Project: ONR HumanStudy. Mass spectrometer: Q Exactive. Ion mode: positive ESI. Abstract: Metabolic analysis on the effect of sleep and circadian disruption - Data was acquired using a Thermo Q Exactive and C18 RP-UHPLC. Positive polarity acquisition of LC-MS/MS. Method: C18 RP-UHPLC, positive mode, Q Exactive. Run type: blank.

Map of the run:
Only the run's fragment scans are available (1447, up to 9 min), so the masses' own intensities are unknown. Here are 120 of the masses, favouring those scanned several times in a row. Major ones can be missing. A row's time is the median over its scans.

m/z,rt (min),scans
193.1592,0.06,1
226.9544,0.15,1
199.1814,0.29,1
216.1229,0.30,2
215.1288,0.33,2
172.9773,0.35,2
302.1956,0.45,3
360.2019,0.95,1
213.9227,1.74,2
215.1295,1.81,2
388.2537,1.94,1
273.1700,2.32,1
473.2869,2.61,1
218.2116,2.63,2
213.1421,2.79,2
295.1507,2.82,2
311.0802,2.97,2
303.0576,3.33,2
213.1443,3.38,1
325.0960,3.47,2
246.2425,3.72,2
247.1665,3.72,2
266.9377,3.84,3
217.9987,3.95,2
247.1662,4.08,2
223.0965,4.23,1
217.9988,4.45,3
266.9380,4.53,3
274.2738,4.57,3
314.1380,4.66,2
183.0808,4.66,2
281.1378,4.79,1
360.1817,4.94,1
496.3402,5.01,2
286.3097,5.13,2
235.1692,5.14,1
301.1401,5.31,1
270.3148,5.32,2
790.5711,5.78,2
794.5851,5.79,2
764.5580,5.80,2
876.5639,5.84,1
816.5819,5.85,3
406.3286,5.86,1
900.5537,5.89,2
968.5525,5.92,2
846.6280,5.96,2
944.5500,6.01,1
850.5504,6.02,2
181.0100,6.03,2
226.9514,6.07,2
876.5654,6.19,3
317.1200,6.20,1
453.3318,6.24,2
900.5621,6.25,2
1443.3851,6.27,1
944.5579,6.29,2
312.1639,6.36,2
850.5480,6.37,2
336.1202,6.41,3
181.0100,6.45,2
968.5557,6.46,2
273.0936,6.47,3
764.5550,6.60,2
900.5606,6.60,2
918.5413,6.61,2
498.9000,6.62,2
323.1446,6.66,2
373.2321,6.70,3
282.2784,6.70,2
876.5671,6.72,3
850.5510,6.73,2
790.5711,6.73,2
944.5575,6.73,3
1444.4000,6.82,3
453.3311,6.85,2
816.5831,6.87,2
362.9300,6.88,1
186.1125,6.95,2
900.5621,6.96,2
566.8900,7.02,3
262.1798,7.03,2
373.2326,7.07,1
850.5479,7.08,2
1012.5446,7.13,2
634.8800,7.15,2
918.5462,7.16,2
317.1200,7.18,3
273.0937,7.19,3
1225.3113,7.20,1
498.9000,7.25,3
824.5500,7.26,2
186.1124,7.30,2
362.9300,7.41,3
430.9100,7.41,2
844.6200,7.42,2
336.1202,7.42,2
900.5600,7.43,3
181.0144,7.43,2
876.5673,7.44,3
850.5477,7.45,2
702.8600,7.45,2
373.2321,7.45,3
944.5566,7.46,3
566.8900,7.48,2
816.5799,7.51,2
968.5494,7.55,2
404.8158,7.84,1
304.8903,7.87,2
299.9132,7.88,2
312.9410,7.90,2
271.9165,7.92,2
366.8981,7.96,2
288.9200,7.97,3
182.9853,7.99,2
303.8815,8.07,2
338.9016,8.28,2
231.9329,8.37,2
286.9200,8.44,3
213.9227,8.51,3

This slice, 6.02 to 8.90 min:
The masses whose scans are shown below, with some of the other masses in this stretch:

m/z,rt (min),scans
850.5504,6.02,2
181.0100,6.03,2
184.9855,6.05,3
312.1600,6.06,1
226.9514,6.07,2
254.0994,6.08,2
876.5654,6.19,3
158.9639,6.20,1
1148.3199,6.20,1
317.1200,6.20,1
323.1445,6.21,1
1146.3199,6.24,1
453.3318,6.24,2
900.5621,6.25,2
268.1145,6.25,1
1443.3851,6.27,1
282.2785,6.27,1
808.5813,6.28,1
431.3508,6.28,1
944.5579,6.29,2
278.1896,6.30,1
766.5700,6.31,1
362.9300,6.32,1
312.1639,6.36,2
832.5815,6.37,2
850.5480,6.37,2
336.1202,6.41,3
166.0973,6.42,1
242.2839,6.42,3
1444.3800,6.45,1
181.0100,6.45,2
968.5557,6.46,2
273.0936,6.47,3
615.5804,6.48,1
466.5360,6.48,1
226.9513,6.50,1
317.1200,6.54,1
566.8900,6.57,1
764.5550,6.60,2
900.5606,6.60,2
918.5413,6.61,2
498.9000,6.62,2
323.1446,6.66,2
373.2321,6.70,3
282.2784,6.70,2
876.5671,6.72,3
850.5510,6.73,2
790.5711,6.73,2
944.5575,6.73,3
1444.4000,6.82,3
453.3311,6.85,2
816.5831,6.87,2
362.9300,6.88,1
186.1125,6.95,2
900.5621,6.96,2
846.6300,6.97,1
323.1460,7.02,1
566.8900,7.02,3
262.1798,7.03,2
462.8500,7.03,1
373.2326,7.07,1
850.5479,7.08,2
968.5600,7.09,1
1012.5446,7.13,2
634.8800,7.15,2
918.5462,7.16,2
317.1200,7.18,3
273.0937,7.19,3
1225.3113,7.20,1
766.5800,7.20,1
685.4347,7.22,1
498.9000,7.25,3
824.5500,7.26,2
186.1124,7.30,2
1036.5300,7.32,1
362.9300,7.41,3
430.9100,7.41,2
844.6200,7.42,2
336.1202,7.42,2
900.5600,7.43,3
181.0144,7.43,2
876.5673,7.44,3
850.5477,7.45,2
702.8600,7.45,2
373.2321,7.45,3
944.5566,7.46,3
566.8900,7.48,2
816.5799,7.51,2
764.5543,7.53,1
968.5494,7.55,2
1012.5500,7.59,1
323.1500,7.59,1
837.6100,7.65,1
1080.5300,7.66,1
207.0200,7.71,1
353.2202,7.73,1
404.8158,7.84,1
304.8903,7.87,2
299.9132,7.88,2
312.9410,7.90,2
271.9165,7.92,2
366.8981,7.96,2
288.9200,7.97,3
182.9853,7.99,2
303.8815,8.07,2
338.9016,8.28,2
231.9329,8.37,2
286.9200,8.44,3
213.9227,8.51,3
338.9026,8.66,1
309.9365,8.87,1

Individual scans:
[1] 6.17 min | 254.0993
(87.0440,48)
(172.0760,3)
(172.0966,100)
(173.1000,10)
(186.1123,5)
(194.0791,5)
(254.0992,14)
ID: Fragment formulas: 194.0791 C8H13NNaO3+, 186.1123 C9H16NO3+, 172.0966 C8H14NO3+, 87.0440 C4H7O2+. [M+Na]+ of C10H17NO5; best candidate, uncertain: 2-[acetyl(2-acetyloxyethyl)amino]ethyl acetate, CC(=O)OCCN(CCOC(C)=O)C(C)=O. Confidence 0.65.
Chance of each structure for C10H17NO5 [M+Na]+:
  2-[acetyl(2-acetyloxyethyl)amino]ethyl acetate, CC(=O)OCCN(CCOC(C)=O)C(C)=O, p=0.65
  none of these, p=0.35

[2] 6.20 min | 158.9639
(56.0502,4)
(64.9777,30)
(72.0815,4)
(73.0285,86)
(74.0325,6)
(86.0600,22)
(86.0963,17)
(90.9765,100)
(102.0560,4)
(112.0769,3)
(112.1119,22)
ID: Reads as salt cluster ion. A better scan would help confirm this. Confidence 0.64.

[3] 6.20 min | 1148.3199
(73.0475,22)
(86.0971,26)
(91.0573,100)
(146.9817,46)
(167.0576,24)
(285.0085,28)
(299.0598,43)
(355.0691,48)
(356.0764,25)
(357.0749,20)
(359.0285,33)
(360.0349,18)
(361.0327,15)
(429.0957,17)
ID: Reads as siloxane background ion. Confidence 0.95.

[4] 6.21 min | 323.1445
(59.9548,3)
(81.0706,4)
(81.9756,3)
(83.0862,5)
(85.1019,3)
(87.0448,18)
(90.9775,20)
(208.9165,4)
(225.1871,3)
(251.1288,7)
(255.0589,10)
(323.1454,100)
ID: No confident formula. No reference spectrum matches.

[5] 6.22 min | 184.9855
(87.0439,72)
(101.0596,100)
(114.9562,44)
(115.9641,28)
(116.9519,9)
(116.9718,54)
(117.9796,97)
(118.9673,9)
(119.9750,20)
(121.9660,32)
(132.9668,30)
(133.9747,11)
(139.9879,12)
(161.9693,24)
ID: Reads as inorganic or metal-containing ion. Confidence 0.80.

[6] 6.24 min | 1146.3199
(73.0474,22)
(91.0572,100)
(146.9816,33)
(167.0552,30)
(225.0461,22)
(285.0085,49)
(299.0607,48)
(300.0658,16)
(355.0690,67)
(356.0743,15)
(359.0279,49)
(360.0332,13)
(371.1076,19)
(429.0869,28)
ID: Reads as siloxane background ion. Confidence 0.95.

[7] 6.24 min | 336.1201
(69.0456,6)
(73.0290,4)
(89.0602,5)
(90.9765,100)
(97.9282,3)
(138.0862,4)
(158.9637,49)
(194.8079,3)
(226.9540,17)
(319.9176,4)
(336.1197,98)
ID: Tentative composition C18H19NNaO4+. Another ion of the same compound would help confirm this. Some main peaks are unassigned, so the spectrum may be mixed.

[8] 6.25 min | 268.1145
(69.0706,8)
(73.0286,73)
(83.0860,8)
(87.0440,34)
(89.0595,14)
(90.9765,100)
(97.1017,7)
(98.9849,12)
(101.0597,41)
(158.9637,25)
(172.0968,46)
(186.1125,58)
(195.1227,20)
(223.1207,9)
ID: No confident formula. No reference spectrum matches.

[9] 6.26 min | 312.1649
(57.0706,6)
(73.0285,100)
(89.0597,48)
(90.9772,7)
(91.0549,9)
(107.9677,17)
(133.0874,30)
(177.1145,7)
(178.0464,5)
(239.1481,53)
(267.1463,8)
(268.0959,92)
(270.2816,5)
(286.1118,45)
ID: Fragments: 239.1481 C10H23O6+, 91.0549 C7H7+, 89.0597 C4H9O2+, 73.0285 C3H5O2+, 57.0706 C4H9+. Tentative composition C12H26NO8+. Confidence 0.82.

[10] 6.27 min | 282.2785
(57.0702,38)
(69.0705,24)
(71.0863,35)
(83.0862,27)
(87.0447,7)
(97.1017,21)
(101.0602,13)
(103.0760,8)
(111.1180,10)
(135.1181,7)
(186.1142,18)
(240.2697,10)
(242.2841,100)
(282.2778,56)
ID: Fragments: 83.0862 C6H11+, 71.0863 C5H11+, 69.0705 C5H9+, 57.0702 C4H9+. Tentative composition C18H36NO+. Confidence 0.61.
Chance of each structure for C18H37NO2 [M+H-H2O]+:
  N-[(2S,3R)-3-hydroxyhexadecan-2-yl]acetamide, CCCCCCCCCCCCCC(O)C(C)NC(C)=O, p=0.16
  N-(16-hydroxyhexadecyl)acetamide, CC(=O)NCCCCCCCCCCCCCCCCO, p=0.05
  N-(1-hydroxyhexadecan-2-yl)acetamide, CCCCCCCCCCCCCCC(CO)NC(C)=O, p=0.03
  none of these, p=0.76

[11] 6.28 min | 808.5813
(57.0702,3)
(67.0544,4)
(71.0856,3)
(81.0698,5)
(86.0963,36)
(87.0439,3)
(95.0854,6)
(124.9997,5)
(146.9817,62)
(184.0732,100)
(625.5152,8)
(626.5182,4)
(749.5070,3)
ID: Fragment formulas: 146.9817 C2H5NaO4P+, 95.0854 C7H11+, 86.0963 C5H12N+, 81.0698 C6H9+. Tentative composition C44H84NNaO8P+. Confidence 0.52.

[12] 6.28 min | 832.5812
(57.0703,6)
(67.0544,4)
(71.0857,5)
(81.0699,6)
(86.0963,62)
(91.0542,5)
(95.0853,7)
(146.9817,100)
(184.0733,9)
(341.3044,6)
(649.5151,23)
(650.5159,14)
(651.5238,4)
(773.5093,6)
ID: Assigned ions: 146.9817 C2H5NaO4P+, 95.0853 C7H11+, 86.0963 C5H12N+, 57.0703 C4H9+. C46H84NNaO8P+; most likely C46H84NO8P as [M+Na]+. No structure assigned. Confidence 0.85.

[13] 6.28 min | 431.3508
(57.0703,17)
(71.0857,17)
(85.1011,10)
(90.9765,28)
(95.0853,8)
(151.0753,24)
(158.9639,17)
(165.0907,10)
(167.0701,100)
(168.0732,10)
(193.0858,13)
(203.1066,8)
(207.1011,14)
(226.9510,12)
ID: Fragment formulas: 167.0701 C9H11O3+, 151.0753 C9H11O2+, 71.0857 C5H11+, 57.0703 C4H9+. Tentative composition C28H47O3+. Confidence 0.78.
Chance of each structure for C28H46O3 [M+H]+:
  CC(=CCC1=C(O)C(C)=C(C)C(=O)C1=O)CCCC(C)CCCC(C)CCCC(C)C, p=0.14
  CC1=C(C)C2=C(CCC(C)(CCCC(C)CCCC(C)CCCC(C)C)O2)C(=O)C1=O, p=0.12
  none of these, p=0.74

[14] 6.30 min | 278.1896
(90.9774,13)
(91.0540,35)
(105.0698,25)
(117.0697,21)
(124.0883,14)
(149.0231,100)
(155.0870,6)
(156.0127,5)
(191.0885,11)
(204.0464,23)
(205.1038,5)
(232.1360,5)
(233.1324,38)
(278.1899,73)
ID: Neutral losses: C2H7N to 233.1324. Peaks explained: 233.1324 C18H17+, 117.0697 C9H9+, 105.0698 C8H9+, 91.0540 C7H7+. Composition C20H24N+; not identified further.

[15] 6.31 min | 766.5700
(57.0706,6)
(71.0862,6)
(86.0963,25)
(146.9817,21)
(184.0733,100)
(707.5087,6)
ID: Assigned product ions: 184.0733 C5H15NO4P+, 86.0963 C5H12N+, 71.0862 C5H11+, 57.0706 C4H9+. Tentative composition C44H81NO7P+. Confidence 0.79. Class: Glycerophospholipids.

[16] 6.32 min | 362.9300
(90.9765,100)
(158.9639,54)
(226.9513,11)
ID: Reads as salt cluster ion. Confidence 0.97.

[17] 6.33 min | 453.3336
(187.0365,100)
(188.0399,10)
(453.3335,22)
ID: Tentative composition C28H46NaO3+. Confidence 0.58.
Chance of each structure for C28H46O3 [M+Na]+:
  Cc1c(O)cc2c(c1C=O)OC(C)(CCCC(C)CCCC(C)CCCC(C)C)CC2, p=0.11
  Cc1cc(O)c(C=O)c2c1OC(C)(CCCC(C)CCCC(C)CCCC(C)C)CC2, p=0.10
  CC(=O)c1c(O)ccc2c1OC(C)(CCCC(C)CCCC(C)CCCC(C)C)CC2, p=0.06
  CC(=O)c1cc2c(cc1O)OC(C)(CCCC(C)CCCC(C)CCCC(C)C)CC2, p=0.04
  none of these, p=0.69

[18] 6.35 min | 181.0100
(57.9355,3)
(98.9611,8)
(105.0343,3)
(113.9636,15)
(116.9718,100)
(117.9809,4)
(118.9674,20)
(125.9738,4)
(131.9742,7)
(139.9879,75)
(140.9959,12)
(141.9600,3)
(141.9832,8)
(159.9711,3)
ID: Reads as inorganic or metal-containing ion. A better scan would help confirm this. Confidence 0.74.

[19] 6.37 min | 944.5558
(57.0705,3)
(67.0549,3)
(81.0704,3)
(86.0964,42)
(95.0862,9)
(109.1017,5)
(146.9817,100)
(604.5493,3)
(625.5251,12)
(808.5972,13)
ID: No confident formula. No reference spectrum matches.

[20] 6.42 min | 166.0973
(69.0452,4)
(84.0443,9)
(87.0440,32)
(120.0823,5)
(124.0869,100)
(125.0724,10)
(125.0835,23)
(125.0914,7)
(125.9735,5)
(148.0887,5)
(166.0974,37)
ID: Neutral losses: C2H2O to 124.0869. C8H12N3O+; most likely C8H11N3O as [M+H]+. No structure assigned. A better scan would help confirm this. Confidence 0.82.
Chance of each structure for C8H11N3O [M+H]+:
  N-(2,5-dimethylpyrimidin-4-yl)acetamide, CC(=O)Nc1nc(C)ncc1C (in silico), p=0.08
  CC(=O)Nc1cnc(C)nc1C (in silico), p=0.04
  CC(=O)Nc1nc(C)cnc1C (in silico), p=0.03
  none of these, p=0.85

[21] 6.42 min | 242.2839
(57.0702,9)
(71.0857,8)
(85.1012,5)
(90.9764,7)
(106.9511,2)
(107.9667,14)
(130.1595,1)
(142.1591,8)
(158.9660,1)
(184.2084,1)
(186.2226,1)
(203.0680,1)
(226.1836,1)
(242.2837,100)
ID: Neutral losses: C4H8 to 186.2226. Fragments: 142.1591 C9H20N+, 71.0857 C5H11+, 57.0702 C4H9+. Composition C16H36N+; not identified further. Confidence 0.99. Class: Organonitrogen compounds.

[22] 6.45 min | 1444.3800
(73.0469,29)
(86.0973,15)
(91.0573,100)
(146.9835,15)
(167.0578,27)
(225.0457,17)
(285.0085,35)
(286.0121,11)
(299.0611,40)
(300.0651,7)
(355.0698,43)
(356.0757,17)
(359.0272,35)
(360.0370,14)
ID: Reads as siloxane background ion. Confidence 0.95.

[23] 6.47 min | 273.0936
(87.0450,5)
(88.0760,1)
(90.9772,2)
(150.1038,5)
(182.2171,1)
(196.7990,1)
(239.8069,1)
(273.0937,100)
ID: Tentative composition C10H18NaO7+. Another ion of the same compound would help confirm this. Confidence 0.72.

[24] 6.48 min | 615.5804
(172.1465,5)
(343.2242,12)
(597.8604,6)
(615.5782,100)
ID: Tentative composition C38H76N2NaO2+. Another ion of the same compound would help confirm this.

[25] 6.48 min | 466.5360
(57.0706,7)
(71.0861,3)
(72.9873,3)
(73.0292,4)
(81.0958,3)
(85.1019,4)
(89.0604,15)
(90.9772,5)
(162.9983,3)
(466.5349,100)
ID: Tentative composition C32H68N+. A better scan would help confirm this.

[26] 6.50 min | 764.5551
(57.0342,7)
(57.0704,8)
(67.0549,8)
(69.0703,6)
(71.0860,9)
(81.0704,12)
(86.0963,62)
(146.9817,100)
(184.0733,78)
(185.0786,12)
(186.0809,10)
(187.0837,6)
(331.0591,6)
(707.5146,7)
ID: A weak lead: PC O-34:3, C42H80NO7P, [M+Na]+. Confidence 0.82.

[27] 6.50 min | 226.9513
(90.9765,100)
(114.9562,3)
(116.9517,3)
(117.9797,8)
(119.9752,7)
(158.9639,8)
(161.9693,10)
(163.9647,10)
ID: Reads as salt cluster ion. Confidence 0.80.

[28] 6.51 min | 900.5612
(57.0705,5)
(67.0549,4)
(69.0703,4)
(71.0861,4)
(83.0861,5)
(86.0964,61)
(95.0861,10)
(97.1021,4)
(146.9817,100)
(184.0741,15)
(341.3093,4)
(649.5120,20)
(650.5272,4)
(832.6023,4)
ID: No confident formula. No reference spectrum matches.

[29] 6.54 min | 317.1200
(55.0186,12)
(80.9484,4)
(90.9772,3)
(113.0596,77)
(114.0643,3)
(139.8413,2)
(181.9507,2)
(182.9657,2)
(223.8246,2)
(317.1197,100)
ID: Tentative composition C12H22NaO8+. Another ion of the same compound would help confirm this. Confidence 0.86.

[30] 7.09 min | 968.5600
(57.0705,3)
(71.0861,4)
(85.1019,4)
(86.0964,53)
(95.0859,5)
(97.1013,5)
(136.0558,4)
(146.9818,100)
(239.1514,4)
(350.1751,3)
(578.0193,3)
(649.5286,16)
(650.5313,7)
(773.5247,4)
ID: No confident formula. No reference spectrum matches.

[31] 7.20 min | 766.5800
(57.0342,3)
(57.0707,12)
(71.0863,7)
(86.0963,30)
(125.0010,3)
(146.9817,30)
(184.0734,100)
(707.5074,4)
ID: No confident formula. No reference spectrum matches.

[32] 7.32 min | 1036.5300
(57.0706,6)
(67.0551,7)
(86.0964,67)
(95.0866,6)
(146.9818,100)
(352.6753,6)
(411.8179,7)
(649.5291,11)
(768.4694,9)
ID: No confident formula. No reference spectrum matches.

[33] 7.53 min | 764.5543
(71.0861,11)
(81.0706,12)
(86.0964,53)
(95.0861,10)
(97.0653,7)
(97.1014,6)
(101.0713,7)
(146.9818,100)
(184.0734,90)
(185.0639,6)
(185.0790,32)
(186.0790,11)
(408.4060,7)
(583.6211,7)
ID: Fragment formulas: 146.9818 C2H5NaO4P+, 86.0964 C5H12N+. A weak lead: PC O-34:3, C42H80NO7P, [M+Na]+. Confidence 0.81.

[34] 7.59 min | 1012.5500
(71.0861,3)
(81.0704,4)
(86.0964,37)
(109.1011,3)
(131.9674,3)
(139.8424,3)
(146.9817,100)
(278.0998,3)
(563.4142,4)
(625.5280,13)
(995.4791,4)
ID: Reads as siloxane background ion. A better scan would help confirm this. Confidence 0.93.

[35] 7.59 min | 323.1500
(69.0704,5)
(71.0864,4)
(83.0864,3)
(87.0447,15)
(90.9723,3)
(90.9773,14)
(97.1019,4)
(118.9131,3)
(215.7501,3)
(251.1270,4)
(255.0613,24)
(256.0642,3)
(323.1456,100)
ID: No confident formula. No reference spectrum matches.

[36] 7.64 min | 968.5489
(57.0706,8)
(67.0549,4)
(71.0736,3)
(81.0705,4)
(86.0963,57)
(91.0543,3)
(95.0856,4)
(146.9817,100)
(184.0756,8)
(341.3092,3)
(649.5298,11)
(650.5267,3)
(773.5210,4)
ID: No confident formula. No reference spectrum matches.

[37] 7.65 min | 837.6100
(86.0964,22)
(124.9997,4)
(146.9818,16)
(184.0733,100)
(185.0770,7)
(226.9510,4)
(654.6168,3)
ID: Tentative composition C47H86N2O8P+.

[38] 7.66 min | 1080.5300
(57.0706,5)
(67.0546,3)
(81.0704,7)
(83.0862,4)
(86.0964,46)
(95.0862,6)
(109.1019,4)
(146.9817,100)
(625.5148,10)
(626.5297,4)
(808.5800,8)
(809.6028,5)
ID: No confident formula. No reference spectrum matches.

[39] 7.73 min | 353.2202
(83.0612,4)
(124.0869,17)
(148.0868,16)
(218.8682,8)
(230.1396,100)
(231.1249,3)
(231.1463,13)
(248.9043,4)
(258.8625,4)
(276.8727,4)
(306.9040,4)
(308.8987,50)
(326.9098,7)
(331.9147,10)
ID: Probably not a sample metabolite as such: magnesium adduct ion, MgC13H35N3O4S+. Confidence 0.71.

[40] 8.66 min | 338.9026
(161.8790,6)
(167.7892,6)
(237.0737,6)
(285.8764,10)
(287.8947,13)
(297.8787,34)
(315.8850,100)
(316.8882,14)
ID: Reads as inorganic or metal-containing ion. Confidence 0.80.

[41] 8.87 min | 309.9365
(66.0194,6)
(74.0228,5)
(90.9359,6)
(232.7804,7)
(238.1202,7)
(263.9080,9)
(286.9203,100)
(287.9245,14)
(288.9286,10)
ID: Reads as inorganic or metal-containing ion. Confidence 0.80.

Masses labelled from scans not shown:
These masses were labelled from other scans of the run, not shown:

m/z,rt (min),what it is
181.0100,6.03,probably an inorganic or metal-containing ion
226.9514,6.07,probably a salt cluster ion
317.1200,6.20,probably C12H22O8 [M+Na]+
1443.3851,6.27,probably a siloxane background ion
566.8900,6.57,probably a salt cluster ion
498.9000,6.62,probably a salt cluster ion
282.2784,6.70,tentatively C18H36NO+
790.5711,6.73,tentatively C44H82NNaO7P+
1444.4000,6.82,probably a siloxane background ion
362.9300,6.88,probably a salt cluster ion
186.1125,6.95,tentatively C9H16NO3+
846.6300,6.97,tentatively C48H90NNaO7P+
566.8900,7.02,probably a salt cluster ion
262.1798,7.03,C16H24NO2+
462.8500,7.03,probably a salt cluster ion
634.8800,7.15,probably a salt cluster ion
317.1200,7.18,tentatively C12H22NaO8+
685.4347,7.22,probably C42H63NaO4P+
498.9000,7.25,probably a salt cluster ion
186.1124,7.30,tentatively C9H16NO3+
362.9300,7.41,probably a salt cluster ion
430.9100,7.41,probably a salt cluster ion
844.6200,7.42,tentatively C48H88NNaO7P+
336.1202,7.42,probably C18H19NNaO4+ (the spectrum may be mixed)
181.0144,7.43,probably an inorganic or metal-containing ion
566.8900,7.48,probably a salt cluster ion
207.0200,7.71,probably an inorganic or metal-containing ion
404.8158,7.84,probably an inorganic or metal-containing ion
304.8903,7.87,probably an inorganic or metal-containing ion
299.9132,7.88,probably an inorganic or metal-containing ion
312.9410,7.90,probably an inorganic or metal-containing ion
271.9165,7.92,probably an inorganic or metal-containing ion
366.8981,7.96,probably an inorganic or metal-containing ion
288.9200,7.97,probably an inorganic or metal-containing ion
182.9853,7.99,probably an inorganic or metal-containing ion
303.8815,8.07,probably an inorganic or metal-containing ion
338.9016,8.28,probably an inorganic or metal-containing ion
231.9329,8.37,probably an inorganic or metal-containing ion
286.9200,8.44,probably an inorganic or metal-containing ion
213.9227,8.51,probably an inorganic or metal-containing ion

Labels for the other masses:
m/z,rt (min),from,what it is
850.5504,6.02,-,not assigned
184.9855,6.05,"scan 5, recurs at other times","probably an inorganic or metal-containing ion (perhaps background, or a peak's tail)"
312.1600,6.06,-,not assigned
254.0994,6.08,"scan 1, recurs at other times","tentatively 2-[acetyl(2-acetyloxyethyl)amino]ethyl acetate, C10H17NO5 [M+Na]+, usually a lab contaminant (perhaps background, or a peak's tail)"
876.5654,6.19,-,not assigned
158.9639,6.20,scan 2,probably a salt cluster ion
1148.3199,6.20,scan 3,probably a siloxane background ion
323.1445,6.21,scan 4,not assigned
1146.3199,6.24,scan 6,probably a siloxane background ion
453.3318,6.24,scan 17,tentatively C28H46NaO3+
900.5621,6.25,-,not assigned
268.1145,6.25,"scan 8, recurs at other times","not assigned (perhaps background, or a peak's tail)"
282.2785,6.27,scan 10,tentatively C18H36NO+
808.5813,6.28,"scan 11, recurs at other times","tentatively C44H84NNaO8P+ (perhaps background, or a peak's tail)"
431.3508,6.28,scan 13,tentatively C28H47O3+
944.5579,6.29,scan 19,not assigned
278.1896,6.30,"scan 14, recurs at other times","probably C20H24N+ (perhaps background, or a peak's tail)"
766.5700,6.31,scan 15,tentatively C44H81NO7P+
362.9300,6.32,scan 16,probably a salt cluster ion
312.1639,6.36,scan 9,tentatively C12H26NO8+
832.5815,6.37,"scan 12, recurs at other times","probably C46H84NO8P [M+Na]+ (perhaps background, or a peak's tail)"
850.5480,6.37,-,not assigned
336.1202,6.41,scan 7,tentatively C18H19NNaO4+ (the spectrum may be mixed)
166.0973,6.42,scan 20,probably C8H11N3O [M+H]+
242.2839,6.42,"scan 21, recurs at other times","C16H36N+ (perhaps background, or a peak's tail)"
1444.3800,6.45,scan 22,probably a siloxane background ion
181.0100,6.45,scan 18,probably an inorganic or metal-containing ion
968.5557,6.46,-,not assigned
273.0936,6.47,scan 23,tentatively C10H18NaO7+
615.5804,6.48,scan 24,tentatively C38H76N2NaO2+
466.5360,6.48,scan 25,tentatively C32H68N+
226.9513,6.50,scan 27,probably a salt cluster ion
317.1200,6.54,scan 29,tentatively C12H22NaO8+
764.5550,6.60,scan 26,"tentatively PC O-34:3, C42H80NO7P [M+Na]+"
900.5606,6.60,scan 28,not assigned
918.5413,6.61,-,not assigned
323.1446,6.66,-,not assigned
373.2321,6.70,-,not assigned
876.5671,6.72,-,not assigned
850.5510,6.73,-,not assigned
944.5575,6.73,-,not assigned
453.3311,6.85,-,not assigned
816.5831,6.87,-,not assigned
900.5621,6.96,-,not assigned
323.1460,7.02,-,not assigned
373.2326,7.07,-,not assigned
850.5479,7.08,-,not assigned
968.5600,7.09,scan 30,not assigned
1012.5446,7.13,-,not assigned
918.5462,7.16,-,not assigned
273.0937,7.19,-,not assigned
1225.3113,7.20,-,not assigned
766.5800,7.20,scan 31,not assigned
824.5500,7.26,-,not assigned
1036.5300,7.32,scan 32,not assigned
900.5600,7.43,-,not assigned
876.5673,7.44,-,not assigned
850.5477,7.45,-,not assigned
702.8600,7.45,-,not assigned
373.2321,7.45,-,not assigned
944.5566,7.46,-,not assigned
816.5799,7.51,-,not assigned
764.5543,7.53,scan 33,"tentatively PC O-34:3, C42H80NO7P [M+Na]+"
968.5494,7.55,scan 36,not assigned
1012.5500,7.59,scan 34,probably a siloxane background ion
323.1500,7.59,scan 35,not assigned
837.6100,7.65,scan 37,tentatively C47H86N2O8P+
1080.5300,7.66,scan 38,not assigned
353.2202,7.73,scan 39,probably a magnesium adduct ion
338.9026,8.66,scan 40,probably an inorganic or metal-containing ion
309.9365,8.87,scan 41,probably an inorganic or metal-containing ion